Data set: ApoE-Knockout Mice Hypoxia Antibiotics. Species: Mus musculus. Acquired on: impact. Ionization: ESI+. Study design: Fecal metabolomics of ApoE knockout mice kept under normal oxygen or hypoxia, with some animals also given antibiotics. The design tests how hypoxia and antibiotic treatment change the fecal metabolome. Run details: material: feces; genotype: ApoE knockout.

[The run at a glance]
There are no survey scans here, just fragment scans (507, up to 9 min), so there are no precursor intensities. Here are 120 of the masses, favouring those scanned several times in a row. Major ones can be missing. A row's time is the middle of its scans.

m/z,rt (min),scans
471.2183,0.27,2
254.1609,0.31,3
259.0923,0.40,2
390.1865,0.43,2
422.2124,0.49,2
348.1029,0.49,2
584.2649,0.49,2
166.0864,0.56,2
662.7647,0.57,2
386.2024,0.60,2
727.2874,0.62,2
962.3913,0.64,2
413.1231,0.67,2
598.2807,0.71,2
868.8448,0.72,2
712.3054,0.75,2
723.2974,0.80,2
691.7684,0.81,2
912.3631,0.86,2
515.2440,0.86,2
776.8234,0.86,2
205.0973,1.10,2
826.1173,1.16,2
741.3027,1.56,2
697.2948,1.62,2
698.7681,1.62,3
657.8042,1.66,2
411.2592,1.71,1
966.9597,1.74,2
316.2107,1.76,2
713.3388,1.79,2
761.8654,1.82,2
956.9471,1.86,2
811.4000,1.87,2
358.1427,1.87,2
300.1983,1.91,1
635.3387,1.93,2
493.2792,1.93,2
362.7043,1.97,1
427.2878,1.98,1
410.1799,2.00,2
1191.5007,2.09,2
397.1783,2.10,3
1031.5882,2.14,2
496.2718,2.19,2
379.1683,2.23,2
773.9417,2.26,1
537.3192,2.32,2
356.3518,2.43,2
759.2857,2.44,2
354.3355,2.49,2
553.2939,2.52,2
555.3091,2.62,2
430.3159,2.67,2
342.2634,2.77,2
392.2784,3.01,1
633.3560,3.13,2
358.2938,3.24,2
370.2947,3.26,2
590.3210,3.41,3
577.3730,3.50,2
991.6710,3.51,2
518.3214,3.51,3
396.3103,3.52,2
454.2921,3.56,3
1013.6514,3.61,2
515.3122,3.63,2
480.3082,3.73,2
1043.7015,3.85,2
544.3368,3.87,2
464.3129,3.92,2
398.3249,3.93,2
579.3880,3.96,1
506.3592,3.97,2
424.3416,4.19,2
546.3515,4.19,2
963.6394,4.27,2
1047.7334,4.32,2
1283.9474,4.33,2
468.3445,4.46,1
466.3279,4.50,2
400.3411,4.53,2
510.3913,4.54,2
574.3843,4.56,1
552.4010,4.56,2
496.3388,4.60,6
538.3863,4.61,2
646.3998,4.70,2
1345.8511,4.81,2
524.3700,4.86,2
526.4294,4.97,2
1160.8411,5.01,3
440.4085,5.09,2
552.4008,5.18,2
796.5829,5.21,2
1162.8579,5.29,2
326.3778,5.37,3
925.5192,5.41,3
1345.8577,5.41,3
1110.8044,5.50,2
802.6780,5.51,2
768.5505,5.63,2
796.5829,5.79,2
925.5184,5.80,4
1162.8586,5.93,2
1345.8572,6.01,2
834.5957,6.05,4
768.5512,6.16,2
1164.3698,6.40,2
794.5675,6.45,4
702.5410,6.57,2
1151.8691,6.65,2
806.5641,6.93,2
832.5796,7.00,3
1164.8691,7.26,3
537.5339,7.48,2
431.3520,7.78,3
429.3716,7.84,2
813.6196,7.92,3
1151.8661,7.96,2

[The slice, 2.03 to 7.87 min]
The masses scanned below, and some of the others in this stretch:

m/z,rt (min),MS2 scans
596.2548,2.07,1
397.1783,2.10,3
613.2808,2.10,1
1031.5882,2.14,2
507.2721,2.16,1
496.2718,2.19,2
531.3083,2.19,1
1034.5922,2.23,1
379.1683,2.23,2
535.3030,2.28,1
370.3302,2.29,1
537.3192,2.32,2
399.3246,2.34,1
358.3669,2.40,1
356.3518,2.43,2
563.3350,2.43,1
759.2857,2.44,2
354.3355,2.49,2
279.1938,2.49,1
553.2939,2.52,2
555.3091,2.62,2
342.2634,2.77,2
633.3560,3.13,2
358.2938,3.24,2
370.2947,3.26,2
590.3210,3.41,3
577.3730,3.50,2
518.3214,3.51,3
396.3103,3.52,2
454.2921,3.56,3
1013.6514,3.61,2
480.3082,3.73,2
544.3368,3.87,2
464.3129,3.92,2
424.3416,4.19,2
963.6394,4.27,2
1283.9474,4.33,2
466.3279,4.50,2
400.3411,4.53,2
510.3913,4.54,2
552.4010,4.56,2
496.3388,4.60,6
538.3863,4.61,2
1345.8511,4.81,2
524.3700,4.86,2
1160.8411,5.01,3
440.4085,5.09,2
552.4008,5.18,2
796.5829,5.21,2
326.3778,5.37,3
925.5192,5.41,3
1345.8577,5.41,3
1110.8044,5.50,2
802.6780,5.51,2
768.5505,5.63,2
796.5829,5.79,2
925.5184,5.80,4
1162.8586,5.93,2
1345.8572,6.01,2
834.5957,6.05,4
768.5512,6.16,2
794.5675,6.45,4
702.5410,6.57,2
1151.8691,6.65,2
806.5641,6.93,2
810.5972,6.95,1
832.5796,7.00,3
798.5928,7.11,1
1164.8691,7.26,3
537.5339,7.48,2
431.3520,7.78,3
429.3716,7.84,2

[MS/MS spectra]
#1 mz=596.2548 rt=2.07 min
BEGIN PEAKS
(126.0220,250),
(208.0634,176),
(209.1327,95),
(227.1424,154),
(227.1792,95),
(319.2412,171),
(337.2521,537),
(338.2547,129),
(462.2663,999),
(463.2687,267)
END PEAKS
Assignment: Tentatively 3-Sulfocholyltaurine, CC(CCC(=O)NCCS(=O)(=O)O)C1CCC2C3C(O)CC4CC(OS(=O)(=O)O)CCC4(C)C3CC(O)C12C or a related isomer (C26H45NO10S2, [M+H]+). Estimated probability 0.53. Likely class: Steroids and steroid derivatives.
Possible structures for C26H45NO10S2 [M+H]+ (probability): 3-Sulfocholyltaurine, CC(CCC(=O)NCCS(=O)(=O)O)C1CCC2C3C(O)CC4CC(OS(=O)(=O)O)CCC4(C)C3CC(O)C12C (0.40); CC(CCC(=O)NCCS(=O)(=O)O)C1CCC2C3C(OS(=O)(=O)O)CC4CC(O)CCC4(C)C3CC(O)C12C (0.13); CC(CCC(=O)NCCS(=O)(=O)O)C1CCC2C3C(OS(=O)(=O)O)C(O)C4CC(O)CCC4(C)C3CCC12C (0.06); something else (0.41)

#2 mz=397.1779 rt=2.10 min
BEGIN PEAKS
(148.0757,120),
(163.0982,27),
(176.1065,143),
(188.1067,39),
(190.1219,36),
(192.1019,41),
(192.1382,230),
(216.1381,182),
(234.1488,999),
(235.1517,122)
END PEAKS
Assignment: Tentative composition C19H29N2O5S+. Estimated probability 0.56.

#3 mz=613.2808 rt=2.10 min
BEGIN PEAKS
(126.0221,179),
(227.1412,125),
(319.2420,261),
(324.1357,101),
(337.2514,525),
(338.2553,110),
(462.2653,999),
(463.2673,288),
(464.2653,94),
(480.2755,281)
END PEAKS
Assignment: Comes out with scan 1, and together they fit one molecule, C26H45NO10S2, as [M+H]+ there and [M+NH4]+ here. Tentatively 3-Sulfocholyltaurine, CC(CCC(=O)NCCS(=O)(=O)O)C1CCC2C3C(O)CC4CC(OS(=O)(=O)O)CCC4(C)C3CC(O)C12C or a related isomer (C26H45NO10S2, [M+NH4]+). Estimated probability 0.52.
Possible structures for C26H45NO10S2 [M+NH4]+ (probability): 3-Sulfocholyltaurine, CC(CCC(=O)NCCS(=O)(=O)O)C1CCC2C3C(O)CC4CC(OS(=O)(=O)O)CCC4(C)C3CC(O)C12C (0.28); CC(CCC(=O)NCCS(=O)(=O)O)C1CCC2C3C(OS(=O)(=O)O)CC4CC(O)CCC4(C)C3CC(O)C12C (0.14); CC(CCC(=O)NCCS(=O)(=O)O)C1CCC2C3C(O)CC4CC(O)CCC4(C)C3CC(OS(=O)(=O)O)C12C (in silico) (0.03); something else (0.55)

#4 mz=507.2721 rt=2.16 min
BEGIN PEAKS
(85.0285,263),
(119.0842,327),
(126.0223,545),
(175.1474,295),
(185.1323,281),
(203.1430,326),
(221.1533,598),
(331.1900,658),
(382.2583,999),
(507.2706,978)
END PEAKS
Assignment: C23H43N2O8S+; most likely C23H42N2O8S as [M+H]+. No structure assigned. This scan alone may not settle the call. Estimated probability 0.71.

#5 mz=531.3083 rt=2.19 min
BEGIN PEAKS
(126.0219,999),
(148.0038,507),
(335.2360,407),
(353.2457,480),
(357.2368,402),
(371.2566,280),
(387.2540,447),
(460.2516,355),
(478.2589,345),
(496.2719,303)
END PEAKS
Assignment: Tentative composition C26H47N2O7S+. Estimated probability 0.54.
Possible structures for C26H43NO7S [M+NH4]+ (probability): 7-oxo-taurodeoxycholate, CC(CCC(=O)NCCS(=O)(=O)O)C1CCC2C3C(=O)CC4CC(O)CCC4(C)C3CC(O)C12C (0.15); something else (0.85)

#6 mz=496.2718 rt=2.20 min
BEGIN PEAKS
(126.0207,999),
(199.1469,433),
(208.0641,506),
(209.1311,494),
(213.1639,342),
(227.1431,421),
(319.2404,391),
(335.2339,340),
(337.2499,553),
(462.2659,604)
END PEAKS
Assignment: Composition C26H42NO6S+; not identified further. Estimated probability 1.00.

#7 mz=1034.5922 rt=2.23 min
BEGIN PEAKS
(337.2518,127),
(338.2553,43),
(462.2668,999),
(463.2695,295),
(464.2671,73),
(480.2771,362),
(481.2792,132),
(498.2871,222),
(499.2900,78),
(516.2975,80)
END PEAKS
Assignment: C46H92N5O16S2+; most likely C23H44N2O8S as [2M+NH4]+. No structure assigned. This ion alone may not settle the call. Estimated probability 0.79.

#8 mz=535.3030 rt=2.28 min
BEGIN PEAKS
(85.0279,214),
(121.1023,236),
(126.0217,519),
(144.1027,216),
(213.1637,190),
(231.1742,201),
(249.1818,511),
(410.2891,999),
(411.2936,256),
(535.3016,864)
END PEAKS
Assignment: C25H47N2O8S+; most likely C25H46N2O8S as [M+H]+. No structure assigned. Estimated probability 0.77.
Possible structures for C25H46N2O8S [M+H]+ (probability): C[N+](C)(C)CC(CC(=O)[O-])OC(=O)CCCCCCCC=CCCCCCC(=O)NCCS(=O)(=O)O (in silico) (0.21); something else (0.79)

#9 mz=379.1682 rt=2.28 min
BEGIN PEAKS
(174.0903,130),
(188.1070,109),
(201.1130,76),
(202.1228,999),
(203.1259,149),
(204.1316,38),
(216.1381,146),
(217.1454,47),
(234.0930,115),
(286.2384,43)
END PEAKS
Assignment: C19H27N2O4S+; most likely C19H26N2O4S as [M+H]+. No structure assigned. This scan alone may not settle the call. Estimated probability 0.73.

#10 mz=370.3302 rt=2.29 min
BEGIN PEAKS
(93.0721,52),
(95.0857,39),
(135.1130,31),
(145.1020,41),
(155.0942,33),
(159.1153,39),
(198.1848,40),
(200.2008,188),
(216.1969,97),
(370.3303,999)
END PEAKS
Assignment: Tentative composition C22H44NO3+.

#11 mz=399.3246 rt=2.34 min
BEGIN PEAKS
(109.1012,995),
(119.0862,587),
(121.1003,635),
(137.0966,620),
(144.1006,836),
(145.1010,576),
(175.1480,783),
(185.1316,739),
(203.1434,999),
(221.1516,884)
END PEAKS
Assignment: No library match. No confident formula. Low-mass fragments fit 145.1010 C11H13+, 137.0966 C9H13O+, 121.1003 C9H13+, 119.0862 C9H11+, 109.1012 C8H13+.

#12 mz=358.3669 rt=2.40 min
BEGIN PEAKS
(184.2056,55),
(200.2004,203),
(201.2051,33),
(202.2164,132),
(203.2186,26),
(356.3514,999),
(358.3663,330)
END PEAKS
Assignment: C22H48NO2+; most likely C22H48NO2 as [M]+. No structure assigned.

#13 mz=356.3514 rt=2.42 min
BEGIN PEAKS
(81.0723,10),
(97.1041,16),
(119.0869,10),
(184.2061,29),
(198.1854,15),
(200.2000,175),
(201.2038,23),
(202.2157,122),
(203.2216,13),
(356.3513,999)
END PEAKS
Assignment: Composition C22H46NO2+; not identified further. This scan alone may not settle the call. Estimated probability 0.95.

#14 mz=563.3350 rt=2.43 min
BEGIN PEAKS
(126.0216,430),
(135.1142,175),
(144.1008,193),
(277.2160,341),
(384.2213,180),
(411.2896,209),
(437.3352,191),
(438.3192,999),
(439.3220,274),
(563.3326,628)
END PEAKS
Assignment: Tentative composition C27H51N2O8S+. This scan alone may not settle the call. Estimated probability 0.70.
Possible structures for C27H50N2O8S [M+H]+ (probability): C[N+](C)(C)CC(CC(=O)[O-])OC(=O)CCCCCCCC=CCCCCCCCC(=O)NCCS(=O)(=O)O (in silico) (0.11); something else (0.89)

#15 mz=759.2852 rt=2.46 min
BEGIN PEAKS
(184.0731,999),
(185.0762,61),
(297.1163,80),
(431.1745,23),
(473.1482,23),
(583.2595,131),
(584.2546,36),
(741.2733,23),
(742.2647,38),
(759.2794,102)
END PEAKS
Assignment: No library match. Formula candidates: C39H43N4O12+ 0.16.

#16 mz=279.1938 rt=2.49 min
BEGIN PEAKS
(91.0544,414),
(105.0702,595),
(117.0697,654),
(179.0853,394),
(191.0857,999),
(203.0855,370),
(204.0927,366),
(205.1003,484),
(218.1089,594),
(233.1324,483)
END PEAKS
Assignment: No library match. No confident formula. Low-mass fragments fit 117.0697 C9H9+, 105.0702 C8H9+, 91.0544 C7H7+. Possible markers: 91.0544 (benzyl or tropylium).

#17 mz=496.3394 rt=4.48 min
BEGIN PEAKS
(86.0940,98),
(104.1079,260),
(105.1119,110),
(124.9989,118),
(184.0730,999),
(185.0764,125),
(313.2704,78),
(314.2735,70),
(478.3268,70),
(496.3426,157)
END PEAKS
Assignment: Lipid: LPC 16:0 (C24H50NO7P, [M+H]+). The spectrum gives chain length, not branching or attachment site.

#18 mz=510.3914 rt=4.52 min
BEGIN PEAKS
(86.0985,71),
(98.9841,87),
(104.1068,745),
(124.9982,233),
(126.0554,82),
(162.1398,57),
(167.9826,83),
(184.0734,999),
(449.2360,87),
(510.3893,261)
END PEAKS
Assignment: [M+H]+ of C26H56NO6P. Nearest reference: LPC O-18:0; the fit is partial. The spectrum gives chain length, not branching or attachment site.

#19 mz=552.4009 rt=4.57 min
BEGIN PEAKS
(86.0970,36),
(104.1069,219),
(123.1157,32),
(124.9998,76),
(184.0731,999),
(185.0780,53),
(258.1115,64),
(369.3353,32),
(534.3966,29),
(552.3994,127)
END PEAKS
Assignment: Level 3: LPC 20:0 | C28H58NO7P | [M+H]+. The spectrum gives chain length, not branching or attachment site.

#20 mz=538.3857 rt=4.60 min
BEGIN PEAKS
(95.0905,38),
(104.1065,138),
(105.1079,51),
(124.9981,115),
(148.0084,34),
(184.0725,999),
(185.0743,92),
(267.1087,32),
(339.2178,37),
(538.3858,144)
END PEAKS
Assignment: Level 3: LPC 19:0 | C27H56NO7P | [M+H]+.

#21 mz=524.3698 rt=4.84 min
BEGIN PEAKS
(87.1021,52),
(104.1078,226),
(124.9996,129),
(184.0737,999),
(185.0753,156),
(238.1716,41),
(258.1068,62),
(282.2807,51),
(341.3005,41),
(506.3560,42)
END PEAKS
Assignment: LPC 18:0, C26H54NO7P, [M+H]+; lysophosphatidylcholine by its class-specific fragments.

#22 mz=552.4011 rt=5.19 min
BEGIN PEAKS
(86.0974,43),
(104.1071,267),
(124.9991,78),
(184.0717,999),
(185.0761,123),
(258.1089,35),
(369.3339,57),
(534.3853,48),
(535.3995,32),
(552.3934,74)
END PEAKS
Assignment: Level 3: LPC 20:0 | C28H58NO7P | [M+H]+.

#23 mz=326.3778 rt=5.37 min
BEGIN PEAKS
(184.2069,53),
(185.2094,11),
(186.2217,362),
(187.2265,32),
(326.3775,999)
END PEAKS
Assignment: Didecyl-dimethylammonium, CCCCCCCCCC[N+](C)(C)CCCCCCCCCC or a close isomer (C22H48N, [M]+). Estimated probability 0.95.
Possible structures for C22H48N [M]+ (probability): Didecyl-dimethylammonium, CCCCCCCCCC[N+](C)(C)CCCCCCCCCC (0.48); something else (0.52)

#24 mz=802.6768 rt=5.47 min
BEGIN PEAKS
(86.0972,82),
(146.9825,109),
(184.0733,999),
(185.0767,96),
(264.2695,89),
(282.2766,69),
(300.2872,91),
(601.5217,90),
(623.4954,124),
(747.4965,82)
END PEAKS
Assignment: Tentative composition C45H93N3O6P+. Estimated probability 0.66.

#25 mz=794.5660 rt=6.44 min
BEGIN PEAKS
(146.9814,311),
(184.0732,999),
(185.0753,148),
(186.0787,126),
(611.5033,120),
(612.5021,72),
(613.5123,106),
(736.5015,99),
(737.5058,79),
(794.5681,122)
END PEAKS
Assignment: C45H81NO8P+; most likely C45H80NO8P as [M+H]+. No structure assigned. Estimated probability 0.95.

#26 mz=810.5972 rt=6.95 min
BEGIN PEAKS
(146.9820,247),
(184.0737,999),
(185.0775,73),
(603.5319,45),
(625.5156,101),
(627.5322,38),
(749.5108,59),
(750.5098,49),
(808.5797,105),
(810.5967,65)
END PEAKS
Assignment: C46H85NO8P+; most likely C46H84NO8P as [M+H]+. No structure assigned. Estimated probability 0.97.

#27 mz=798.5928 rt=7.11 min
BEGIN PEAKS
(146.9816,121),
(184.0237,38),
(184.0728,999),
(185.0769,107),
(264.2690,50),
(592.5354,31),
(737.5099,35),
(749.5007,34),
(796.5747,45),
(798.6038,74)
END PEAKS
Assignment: Tentative composition C45H83NO8P+. What was isolated is the M+2 isotope of that ion. Estimated probability 0.60.

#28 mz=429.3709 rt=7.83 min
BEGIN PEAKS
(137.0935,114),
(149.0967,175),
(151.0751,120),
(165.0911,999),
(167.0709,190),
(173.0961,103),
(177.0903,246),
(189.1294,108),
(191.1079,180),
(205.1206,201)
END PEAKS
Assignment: Composition C29H49O2+; not identified further. Estimated probability 0.96.

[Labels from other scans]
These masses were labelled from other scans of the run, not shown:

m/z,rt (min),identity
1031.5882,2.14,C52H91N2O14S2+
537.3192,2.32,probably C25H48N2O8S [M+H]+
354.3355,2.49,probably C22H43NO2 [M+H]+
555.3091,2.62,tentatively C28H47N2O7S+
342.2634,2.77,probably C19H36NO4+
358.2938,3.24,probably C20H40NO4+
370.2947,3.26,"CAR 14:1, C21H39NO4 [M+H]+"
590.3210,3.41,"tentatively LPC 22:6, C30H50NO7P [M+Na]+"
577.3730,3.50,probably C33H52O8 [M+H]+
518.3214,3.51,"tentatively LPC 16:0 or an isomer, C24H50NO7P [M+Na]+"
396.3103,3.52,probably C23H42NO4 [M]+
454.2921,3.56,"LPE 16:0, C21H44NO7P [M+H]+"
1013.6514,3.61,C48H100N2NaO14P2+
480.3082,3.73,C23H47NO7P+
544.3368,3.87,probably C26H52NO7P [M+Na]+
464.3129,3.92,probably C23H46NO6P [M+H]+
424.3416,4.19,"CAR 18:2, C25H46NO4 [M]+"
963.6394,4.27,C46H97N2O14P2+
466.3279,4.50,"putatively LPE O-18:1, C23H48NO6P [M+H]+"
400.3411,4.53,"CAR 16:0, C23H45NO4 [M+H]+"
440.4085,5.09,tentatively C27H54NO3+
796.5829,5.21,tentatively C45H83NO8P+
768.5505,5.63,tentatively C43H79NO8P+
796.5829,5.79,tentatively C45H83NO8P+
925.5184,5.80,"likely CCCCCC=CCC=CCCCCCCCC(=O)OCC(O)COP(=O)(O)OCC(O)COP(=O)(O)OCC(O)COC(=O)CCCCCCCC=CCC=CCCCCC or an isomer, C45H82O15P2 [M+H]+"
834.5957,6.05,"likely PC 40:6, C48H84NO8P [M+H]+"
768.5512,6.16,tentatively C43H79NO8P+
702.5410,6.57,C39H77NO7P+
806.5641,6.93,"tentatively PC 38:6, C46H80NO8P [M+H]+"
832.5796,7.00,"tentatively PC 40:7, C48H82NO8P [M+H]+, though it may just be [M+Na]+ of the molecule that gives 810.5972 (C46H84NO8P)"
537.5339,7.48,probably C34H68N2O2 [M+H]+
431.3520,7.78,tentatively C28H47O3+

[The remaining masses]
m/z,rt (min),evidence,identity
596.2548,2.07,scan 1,"tentatively 3-Sulfocholyltaurine or an isomer, C26H45NO10S2 [M+H]+"
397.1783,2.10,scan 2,tentatively C19H29N2O5S+
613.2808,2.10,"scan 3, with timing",probably [M+NH4]+ of the molecule that gives 596.2548 (tentatively 3-Sulfocholyltaurine or an isomer)
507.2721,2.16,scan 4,probably C23H42N2O8S [M+H]+
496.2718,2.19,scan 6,C26H42NO6S+
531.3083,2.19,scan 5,tentatively C26H47N2O7S+
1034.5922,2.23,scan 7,probably C23H44N2O8S [2M+NH4]+
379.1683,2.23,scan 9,probably C19H26N2O4S [M+H]+
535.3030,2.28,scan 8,probably C25H46N2O8S [M+H]+
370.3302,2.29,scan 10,tentatively C22H44NO3+
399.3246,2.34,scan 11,no label
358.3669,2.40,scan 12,probably C22H48NO2 [M]+
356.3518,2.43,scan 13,probably C22H46NO2+
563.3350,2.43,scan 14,tentatively C27H51N2O8S+
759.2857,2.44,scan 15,no label
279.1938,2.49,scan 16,no label
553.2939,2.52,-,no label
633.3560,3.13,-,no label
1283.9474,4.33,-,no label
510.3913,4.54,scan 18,"tentatively LPC O-18:0 or an isomer, C26H56NO6P [M+H]+"
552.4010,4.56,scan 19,"LPC 20:0, C28H58NO7P [M+H]+"
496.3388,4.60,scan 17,"LPC 16:0, C24H50NO7P [M+H]+"
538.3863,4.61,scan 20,"LPC 19:0, C27H56NO7P [M+H]+"
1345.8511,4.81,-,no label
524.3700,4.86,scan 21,"LPC 18:0, C26H54NO7P [M+H]+"
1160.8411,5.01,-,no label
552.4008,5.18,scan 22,"LPC 20:0, C28H58NO7P [M+H]+"
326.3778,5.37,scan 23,"Didecyl-dimethylammonium or an isomer, C22H48N [M]+, usually a lab contaminant"
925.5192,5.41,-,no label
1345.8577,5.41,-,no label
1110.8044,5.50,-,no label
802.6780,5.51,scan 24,tentatively C45H93N3O6P+
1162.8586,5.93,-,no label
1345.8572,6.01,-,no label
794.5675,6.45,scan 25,probably C45H80NO8P [M+H]+
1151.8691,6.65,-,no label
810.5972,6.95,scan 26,probably C46H84NO8P [M+H]+
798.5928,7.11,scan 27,perhaps an isotope peak of C45H83NO8P+
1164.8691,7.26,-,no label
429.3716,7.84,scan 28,C29H49O2+

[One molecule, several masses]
- At 2.07 min, 2 masses probably come from one molecule, tentatively 3-Sulfocholyltaurine or an isomer (C26H45NO10S2): 596.2548 [M+H]+ and 613.2808 [M+NH4]+.